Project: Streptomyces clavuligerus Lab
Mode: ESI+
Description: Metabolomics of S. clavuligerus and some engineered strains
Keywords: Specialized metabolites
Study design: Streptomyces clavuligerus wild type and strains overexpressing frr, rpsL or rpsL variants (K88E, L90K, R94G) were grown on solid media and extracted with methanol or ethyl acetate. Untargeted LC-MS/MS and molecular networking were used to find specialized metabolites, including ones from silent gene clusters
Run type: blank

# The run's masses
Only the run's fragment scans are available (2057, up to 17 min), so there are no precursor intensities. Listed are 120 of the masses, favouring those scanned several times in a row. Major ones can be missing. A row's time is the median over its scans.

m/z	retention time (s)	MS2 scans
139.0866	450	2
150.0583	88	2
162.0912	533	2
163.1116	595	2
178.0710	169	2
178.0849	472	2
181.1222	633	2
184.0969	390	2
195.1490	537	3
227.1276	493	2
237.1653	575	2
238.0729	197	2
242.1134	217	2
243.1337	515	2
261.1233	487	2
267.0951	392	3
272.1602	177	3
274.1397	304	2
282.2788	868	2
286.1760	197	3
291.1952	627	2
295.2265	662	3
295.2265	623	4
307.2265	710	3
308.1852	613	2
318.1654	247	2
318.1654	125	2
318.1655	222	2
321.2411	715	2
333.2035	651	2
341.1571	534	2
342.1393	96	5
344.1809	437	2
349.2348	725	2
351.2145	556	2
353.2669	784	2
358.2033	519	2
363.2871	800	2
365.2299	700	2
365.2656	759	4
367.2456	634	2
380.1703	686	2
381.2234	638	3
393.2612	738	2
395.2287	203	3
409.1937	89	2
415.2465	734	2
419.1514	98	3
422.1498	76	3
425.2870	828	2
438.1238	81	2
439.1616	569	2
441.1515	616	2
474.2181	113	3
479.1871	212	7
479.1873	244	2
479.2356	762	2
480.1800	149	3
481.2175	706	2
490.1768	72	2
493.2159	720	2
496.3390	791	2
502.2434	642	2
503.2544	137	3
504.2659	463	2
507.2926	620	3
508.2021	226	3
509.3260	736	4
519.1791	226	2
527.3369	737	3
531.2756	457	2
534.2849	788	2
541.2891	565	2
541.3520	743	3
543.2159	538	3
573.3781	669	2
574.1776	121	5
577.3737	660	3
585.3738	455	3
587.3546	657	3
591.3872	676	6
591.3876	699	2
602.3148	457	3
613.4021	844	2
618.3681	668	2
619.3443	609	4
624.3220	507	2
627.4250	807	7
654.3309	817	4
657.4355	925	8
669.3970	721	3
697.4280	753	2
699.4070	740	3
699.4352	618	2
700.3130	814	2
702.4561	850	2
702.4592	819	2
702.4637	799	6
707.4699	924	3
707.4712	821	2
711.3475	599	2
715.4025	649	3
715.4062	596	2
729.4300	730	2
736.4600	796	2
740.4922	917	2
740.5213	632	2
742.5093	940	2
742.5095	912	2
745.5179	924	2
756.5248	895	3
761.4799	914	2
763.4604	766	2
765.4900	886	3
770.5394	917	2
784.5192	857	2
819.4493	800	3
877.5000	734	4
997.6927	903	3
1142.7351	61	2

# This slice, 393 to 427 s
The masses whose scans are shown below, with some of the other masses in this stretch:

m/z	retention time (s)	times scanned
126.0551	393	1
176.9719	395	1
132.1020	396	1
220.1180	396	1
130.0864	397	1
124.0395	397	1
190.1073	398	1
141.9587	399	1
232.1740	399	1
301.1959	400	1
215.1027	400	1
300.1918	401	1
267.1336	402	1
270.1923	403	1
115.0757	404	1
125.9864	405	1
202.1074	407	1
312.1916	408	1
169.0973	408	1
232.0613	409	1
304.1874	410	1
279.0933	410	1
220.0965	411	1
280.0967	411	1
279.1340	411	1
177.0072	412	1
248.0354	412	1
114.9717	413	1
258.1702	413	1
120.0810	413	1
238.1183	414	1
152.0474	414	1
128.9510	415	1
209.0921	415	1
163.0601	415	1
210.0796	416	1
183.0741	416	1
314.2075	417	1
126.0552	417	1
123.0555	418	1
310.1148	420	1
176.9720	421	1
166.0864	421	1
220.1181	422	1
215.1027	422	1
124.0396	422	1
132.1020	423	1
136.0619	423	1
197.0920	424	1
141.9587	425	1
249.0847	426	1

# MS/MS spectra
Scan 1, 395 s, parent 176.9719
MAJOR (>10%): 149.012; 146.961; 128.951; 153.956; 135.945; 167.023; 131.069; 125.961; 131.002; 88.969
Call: Likely inorganic or metal-containing ion.

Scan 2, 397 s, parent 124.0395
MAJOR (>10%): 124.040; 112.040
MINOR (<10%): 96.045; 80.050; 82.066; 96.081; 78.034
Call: C6H6NO2+; most likely C6H5NO2 as [M+H]+. No structure assigned.
Peak formulas, by exact mass:
  96.045 = C5H6NO+ loss of CO
  124.040 = C6H6NO2+ precursor

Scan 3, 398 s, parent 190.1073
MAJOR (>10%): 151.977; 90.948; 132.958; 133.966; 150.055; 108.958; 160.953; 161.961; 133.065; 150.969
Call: Best ion formula, uncertain: C8H16NO4+. Some main peaks are unassigned, so the spectrum may be mixed.

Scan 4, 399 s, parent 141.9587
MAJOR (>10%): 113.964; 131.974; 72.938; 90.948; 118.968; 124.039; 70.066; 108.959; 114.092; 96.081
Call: Likely inorganic or metal-containing ion.

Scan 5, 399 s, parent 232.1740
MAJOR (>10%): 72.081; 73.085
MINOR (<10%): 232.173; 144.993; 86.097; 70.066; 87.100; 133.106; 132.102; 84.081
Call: Low-mass fragments fit 86.097 C5H12N+, 72.081 C4H10N+, 70.066 C4H8N+. Formula: undetermined. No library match.

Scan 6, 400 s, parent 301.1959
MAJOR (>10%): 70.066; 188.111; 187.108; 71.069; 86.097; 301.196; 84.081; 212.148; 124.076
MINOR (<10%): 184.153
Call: Tentatively Ala-Pro-Ile, CCC(C)C(NC(=O)C1CCCN1C(=O)C(C)N)C(=O)O or a related isomer (C14H25N3O4, [M+H]+). What was isolated is the M+1 isotope of that ion.

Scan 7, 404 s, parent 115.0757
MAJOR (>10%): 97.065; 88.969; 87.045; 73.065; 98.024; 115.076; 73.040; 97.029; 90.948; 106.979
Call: Losses from the precursor: H2O to 97.065, C2H4 to 87.045, C2H2O to 73.065. Low-mass fragments fit 97.065 C6H9O+, 87.045 C4H7O2+, 73.065 C4H9O+, 73.040 C2H5N2O+. Formula: undetermined. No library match.

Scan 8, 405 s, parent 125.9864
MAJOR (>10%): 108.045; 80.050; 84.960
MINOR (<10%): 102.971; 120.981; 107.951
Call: Formula: undetermined. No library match.

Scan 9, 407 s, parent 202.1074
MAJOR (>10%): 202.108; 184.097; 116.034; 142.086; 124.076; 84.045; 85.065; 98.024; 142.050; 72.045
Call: The ion is C9H16NO4+.
Peak formulas, by exact mass:
  72.045 = C3H6NO+
  84.045 = C4H6NO+
  85.065 = C5H9O+
  98.024 = C4H4NO2+
  116.034 = C4H6NO3+ loss of C5H10O
  124.076 = C7H10NO+ loss of C2H6O3
  142.050 = C6H8NO3+ loss of C3H8O
  142.086 = C7H12NO2+ loss of C2H4O2
  184.097 = C9H14NO3+ loss of H2O
  202.108 = C9H16NO4+ precursor

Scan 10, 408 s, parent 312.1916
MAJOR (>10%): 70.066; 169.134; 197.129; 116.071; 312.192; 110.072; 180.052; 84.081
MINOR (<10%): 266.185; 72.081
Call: C15H26N3O4+; most likely C15H25N3O4 as [M+H]+. No structure assigned.
Peak formulas, by exact mass:
  70.066 = C4H8N+
  72.081 = C4H10N+
  84.081 = C5H10N+
  110.072 = C5H8N3+
  116.071 = C5H10NO2+
  169.134 = C9H17N2O+
  197.129 = C10H17N2O2+
  312.192 = C15H26N3O4+ precursor

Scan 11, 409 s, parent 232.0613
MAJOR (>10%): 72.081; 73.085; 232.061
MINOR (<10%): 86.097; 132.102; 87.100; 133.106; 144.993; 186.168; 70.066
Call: Formula: undetermined. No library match.

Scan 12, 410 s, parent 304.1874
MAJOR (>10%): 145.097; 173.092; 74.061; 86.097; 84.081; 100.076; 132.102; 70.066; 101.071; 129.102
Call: C13H26N3O5+; most likely C13H25N3O5 as [M+H]+. No structure assigned. Class: Polypeptides.
Possible structures for C13H25N3O5 [M+H]+ (probability):
  Ala-Thr-Leu, CC(C)CC(NC(=O)C(NC(=O)C(C)N)C(C)O)C(=O)O (0.10)
  Thr-Ala-Leu, CC(C)CC(NC(=O)C(C)NC(=O)C(N)C(C)O)C(=O)O (0.06)
  Ala-Thr-Ile, CCC(C)C(NC(=O)C(NC(=O)C(C)N)C(C)O)C(=O)O (0.04)
  something else (0.80)
Peak formulas, by exact mass:
  70.066 = C4H8N+
  74.061 = C3H8NO+
  84.081 = C5H10N+
  86.097 = C5H12N+
  100.076 = C5H10NO+
  101.071 = C4H9N2O+
  129.102 = C6H13N2O+
  132.102 = C6H14NO2+
  145.097 = C6H13N2O2+
  173.092 = C7H13N2O3+

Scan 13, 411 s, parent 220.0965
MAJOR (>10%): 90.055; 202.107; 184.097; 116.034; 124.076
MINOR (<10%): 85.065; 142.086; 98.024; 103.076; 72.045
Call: Best ion formula, uncertain: C12H14NO3+.
Peak formulas, by exact mass:
  72.045 = C3H6NO+
  85.065 = C5H9O+
  90.055 = C3H8NO2+
  98.024 = C4H4NO2+
  116.034 = C4H6NO3+
  124.076 = C7H10NO+ loss of C5H4O2

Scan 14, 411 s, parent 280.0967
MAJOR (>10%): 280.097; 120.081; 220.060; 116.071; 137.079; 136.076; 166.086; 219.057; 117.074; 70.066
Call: Low-mass fragments fit 116.071 C5H10NO2+, 70.066 C4H8N+. Possible markers: 70.066 (proline immonium). Formula: undetermined. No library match.

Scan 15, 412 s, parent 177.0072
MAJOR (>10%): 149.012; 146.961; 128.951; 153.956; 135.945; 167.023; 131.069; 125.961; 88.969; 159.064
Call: Likely inorganic or metal-containing ion.

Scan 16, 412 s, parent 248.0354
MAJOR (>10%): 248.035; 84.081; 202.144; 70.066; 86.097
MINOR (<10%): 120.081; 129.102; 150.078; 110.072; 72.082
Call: Low-mass fragments fit 84.081 C5H10N+, 70.066 C4H8N+. Possible markers: 84.081 (lysine or pipecolate immonium), 70.066 (proline immonium). Formula: undetermined. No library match.

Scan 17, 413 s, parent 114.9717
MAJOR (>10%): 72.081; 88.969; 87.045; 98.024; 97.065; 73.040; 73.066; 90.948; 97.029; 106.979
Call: Formula: undetermined. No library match.

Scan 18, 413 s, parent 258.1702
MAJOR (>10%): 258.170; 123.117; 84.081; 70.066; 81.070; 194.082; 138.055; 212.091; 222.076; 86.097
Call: C13H24NO4+; most likely C13H23NO4 as [M+H]+. No structure assigned.
Peak formulas, by exact mass:
  70.066 = C4H8N+
  81.070 = C6H9+
  84.081 = C5H10N+
  86.097 = C5H12N+
  123.117 = C9H15+
  138.055 = C7H8NO2+
  258.170 = C13H24NO4+ precursor

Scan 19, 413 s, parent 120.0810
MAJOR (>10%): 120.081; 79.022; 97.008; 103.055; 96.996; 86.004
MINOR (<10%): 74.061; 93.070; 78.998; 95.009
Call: The ion is C8H10N+. Possibly formed in the source.

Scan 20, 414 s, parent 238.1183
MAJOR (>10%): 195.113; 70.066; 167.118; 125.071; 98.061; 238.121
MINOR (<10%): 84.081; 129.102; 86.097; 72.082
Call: The ion is C11H16N3O3+.
Peak formulas, by exact mass:
  70.066 = C4H8N+
  72.082 = C4H10N+
  84.081 = C5H10N+
  86.097 = C5H12N+
  98.061 = C5H8NO+
  125.071 = C6H9N2O+
  129.102 = C6H13N2O+
  167.118 = C9H15N2O+ loss of C2HNO2
  195.113 = C10H15N2O2+ loss of HNCO
  238.121 = C11H16N3O3+ precursor

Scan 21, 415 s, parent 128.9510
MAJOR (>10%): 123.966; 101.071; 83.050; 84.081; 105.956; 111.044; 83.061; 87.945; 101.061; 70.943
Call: Formula: undetermined. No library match.

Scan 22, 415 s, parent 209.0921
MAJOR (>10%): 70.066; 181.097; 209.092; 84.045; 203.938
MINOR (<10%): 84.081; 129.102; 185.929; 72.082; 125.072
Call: The ion is C10H13N2O3+. Class: Carboxylic acids and derivatives.
Possible structures (probability):
  Cyclo(Pro-Glu), O=C(O)CCC1NC(=O)C2CCCN2C1=O as [M+H-H2O]+ (0.50)
  1,7-diazatricyclo[7.3.0.03,7]dodecane-2,6,8-trione, O=C1C2CCC(=O)N2C(=O)C2CCCN12 as [M+H]+ (0.08)
  something else (0.42)
Peak formulas, by exact mass:
  70.066 = C4H8N+
  72.082 = C4H10N+
  84.045 = C4H6NO+
  84.081 = C5H10N+
  125.072 = C6H9N2O+ loss of C4H4O2
  181.097 = C9H13N2O2+ loss of CO
  209.092 = C10H13N2O3+ precursor

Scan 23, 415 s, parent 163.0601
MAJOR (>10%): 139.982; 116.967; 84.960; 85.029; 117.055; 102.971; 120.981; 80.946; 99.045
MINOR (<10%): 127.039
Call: Best ion formula, uncertain: C6H11O5+. Some main peaks are unassigned, so the spectrum may be mixed.

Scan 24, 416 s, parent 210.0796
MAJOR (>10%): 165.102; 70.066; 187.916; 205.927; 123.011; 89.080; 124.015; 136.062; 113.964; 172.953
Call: Best ion formula, uncertain: C7H16NO4S+. The call may need more than this one scan. Some main peaks are unassigned, so the spectrum may be mixed.

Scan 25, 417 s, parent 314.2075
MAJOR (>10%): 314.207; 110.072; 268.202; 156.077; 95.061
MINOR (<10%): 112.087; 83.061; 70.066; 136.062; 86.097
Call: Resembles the [M+H]+ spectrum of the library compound (CCCCCCCCC(=O)NC(Cc1c[nH]cn1)C(=O)O, m/z 296.1969); the precursor differs by +H2O. (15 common, 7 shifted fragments) That gives C15H28N3O4+. Suggests water added: a hydrated form, or a less dehydrated ion of the same compound.
Peak formulas, by exact mass:
  70.066 = C4H8N+
  83.061 = C4H7N2+
  86.097 = C5H12N+
  95.061 = C5H7N2+
  110.072 = C5H8N3+
  112.087 = C5H10N3+
  156.077 = C6H10N3O2+
  268.202 = C14H26N3O2+ loss of CH2O2
  314.207 = C15H28N3O4+ precursor

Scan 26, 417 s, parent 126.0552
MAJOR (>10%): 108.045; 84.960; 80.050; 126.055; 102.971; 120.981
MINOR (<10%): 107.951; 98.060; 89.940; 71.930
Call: C6H8NO2+; most likely C6H7NO2 as [M+H]+. No structure assigned. Class: Phenols.
Possible structures for C6H7NO2 [M+H]+ (probability):
  4-aminobenzene-1,3-diol, Nc1ccc(O)cc1O (0.15)
  4-Aminocatechol, Nc1ccc(O)c(O)c1 (0.12)
  3-aminobenzene-1,2-diol, Nc1cccc(O)c1O (0.07)
  2-aminobenzene-1,3-diol, Nc1c(O)cccc1O (0.05)
  aminohydroquinone, Nc1cc(O)ccc1O (0.04)
  something else (0.57)
Peak formulas, by exact mass:
  80.050 = C5H6N+ loss of CH2O2
  108.045 = C6H6NO+ loss of H2O
  126.055 = C6H8NO2+ precursor

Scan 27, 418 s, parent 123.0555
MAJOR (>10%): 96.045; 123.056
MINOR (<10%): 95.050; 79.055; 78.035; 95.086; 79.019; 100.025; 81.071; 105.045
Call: The ion is C6H7N2O+. Class: Pyridines and derivatives.
Peak formulas, by exact mass:
  96.045 = C5H6NO+ loss of HCN
  123.056 = C6H7N2O+ precursor

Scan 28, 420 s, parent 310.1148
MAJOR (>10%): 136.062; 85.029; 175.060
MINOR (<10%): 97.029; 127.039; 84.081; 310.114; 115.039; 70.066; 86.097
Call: C12H16N5O5+; most likely C12H15N5O5 as [M+H]+. No structure assigned. Class: Purine nucleosides.
Possible structures for C12H15N5O5 [M+H]+ (probability):
  CC(=O)OC1C(O)C(CO)OC1n1cnc2c(N)ncnc21 (0.24)
  CC(=O)OC1C(CO)OC(n2cnc3c(N)ncnc32)C1O (0.16)
  something else (0.60)
Peak formulas, by exact mass:
  84.081 = C5H10N+
  85.029 = C4H5O2+
  97.029 = C5H5O2+
  127.039 = C6H7O3+
  136.062 = C5H6N5+
  175.060 = C7H11O5+
  310.114 = C12H16N5O5+ precursor

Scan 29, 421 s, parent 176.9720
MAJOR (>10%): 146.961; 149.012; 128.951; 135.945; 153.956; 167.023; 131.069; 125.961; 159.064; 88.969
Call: Likely inorganic or metal-containing ion.

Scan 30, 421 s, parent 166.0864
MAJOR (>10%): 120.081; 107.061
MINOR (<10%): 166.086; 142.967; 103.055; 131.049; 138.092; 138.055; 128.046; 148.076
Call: The ion is C9H12NO2+. Class: Carboxylic acids and derivatives. Possibly formed in the source.
Peak formulas, by exact mass:
  103.055 = C8H7+ loss of CH5NO2
  120.081 = C8H10N+ loss of CH2O2
  166.086 = C9H12NO2+ precursor

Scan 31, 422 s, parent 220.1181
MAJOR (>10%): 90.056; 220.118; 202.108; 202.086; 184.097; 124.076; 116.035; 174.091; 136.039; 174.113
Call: Likely pantothenic acid, CC(C)(CO)C(O)C(=O)NCCC(=O)O (C9H17NO5, [M+H]+).
Possible structures for C9H17NO5 [M+H]+ (probability):
  pantothenic acid, CC(C)(CO)C(O)C(=O)NCCC(=O)O (0.78)
  CC(C)(CO)C(O)C(=O)OCCC(N)=O (0.05)
  something else (0.17)
Peak formulas, by exact mass:
  90.056 = C3H8NO2+
  116.035 = C4H6NO3+ from *C(=O)NCCC(=O)O
  124.076 = C7H10NO+
  136.039 = C7H6NO2+
  174.113 = C8H16NO3+ loss of CH2O2
  184.097 = C9H14NO3+ loss of 2 H2O
  202.108 = C9H16NO4+ loss of H2O
  220.118 = C9H18NO5+ precursor

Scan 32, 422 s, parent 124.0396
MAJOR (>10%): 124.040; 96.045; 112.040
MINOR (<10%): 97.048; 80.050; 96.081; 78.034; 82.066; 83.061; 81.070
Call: C6H6NO2+; most likely C6H5NO2 as [M+H]+. No structure assigned.
Peak formulas, by exact mass:
  80.050 = C5H6N+ loss of CO2
  96.045 = C5H6NO+ loss of CO
  124.040 = C6H6NO2+ precursor

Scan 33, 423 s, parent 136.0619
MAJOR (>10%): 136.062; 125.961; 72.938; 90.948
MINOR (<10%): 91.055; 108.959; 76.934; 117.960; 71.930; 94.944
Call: Best ion formula, uncertain: C5H6N5+.

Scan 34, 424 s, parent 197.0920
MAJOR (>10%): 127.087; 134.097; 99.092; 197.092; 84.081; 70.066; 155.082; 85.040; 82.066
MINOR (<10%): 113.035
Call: The ion is C9H13N2O3+.
Peak formulas, by exact mass:
  70.066 = C4H8N+
  82.066 = C5H8N+
  84.081 = C5H10N+
  85.040 = C3H5N2O+
  99.092 = C5H11N2+ loss of C4H2O3
  113.035 = C4H5N2O2+ loss of C5H8O
  127.087 = C6H11N2O+ loss of C3H2O2
  155.082 = C7H11N2O2+ loss of C2H2O
  197.092 = C9H13N2O3+ precursor

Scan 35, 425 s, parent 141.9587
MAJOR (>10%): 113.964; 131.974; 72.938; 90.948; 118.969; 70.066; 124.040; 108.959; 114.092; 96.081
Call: Likely inorganic or metal-containing ion.

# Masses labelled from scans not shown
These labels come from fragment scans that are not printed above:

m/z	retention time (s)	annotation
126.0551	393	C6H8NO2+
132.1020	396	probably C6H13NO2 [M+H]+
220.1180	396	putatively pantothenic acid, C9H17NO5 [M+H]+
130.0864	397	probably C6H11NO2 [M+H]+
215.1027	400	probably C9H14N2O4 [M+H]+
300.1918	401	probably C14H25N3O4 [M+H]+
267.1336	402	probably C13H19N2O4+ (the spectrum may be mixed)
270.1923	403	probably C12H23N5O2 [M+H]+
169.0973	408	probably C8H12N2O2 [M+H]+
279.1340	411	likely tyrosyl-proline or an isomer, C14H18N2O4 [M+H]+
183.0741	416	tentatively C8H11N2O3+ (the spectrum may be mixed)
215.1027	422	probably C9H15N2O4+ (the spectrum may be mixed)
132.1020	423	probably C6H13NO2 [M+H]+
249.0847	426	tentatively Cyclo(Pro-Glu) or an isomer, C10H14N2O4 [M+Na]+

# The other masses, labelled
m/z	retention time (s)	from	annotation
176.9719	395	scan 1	probably an inorganic or metal-containing ion
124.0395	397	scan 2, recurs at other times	probably C6H5NO2 [M+H]+ (perhaps background, or a peak's tail)
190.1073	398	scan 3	tentatively C8H16NO4+ (the spectrum may be mixed)
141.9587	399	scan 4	probably an inorganic or metal-containing ion
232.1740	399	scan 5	no label
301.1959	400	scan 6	perhaps an isotope peak of C14H26N3O4+
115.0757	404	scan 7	no label
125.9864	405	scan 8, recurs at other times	no label (perhaps background, or a peak's tail)
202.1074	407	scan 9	C9H16NO4+
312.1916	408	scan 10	probably C15H25N3O4 [M+H]+
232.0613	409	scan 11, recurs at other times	no label (perhaps background, or a peak's tail)
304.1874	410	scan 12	probably C13H25N3O5 [M+H]+
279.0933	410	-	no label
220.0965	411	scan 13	tentatively C12H14NO3+
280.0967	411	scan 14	no label
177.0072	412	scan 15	probably an inorganic or metal-containing ion
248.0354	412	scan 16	no label
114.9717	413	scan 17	no label
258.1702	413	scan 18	probably C13H23NO4 [M+H]+
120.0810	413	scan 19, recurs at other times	probably C8H10N+ (perhaps background, or a peak's tail)
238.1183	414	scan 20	C11H16N3O3+
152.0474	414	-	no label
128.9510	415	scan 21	no label
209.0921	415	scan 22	C10H13N2O3+
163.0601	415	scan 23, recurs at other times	tentatively C6H11O5+ (the spectrum may be mixed) (perhaps background, or a peak's tail)
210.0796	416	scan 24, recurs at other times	tentatively C7H16NO4S+ (the spectrum may be mixed) (perhaps background, or a peak's tail)
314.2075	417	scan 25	C15H28N3O4+
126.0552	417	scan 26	probably C6H7NO2 [M+H]+
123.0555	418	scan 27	C6H7N2O+
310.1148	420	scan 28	probably C12H15N5O5 [M+H]+
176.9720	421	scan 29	probably an inorganic or metal-containing ion
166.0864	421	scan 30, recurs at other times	C9H12NO2+ (perhaps background, or a peak's tail)
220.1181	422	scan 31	likely pantothenic acid, C9H17NO5 [M+H]+
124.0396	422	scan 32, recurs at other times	probably C6H5NO2 [M+H]+ (perhaps background, or a peak's tail)
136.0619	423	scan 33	tentatively C5H6N5+
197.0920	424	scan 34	C9H13N2O3+
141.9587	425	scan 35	probably an inorganic or metal-containing ion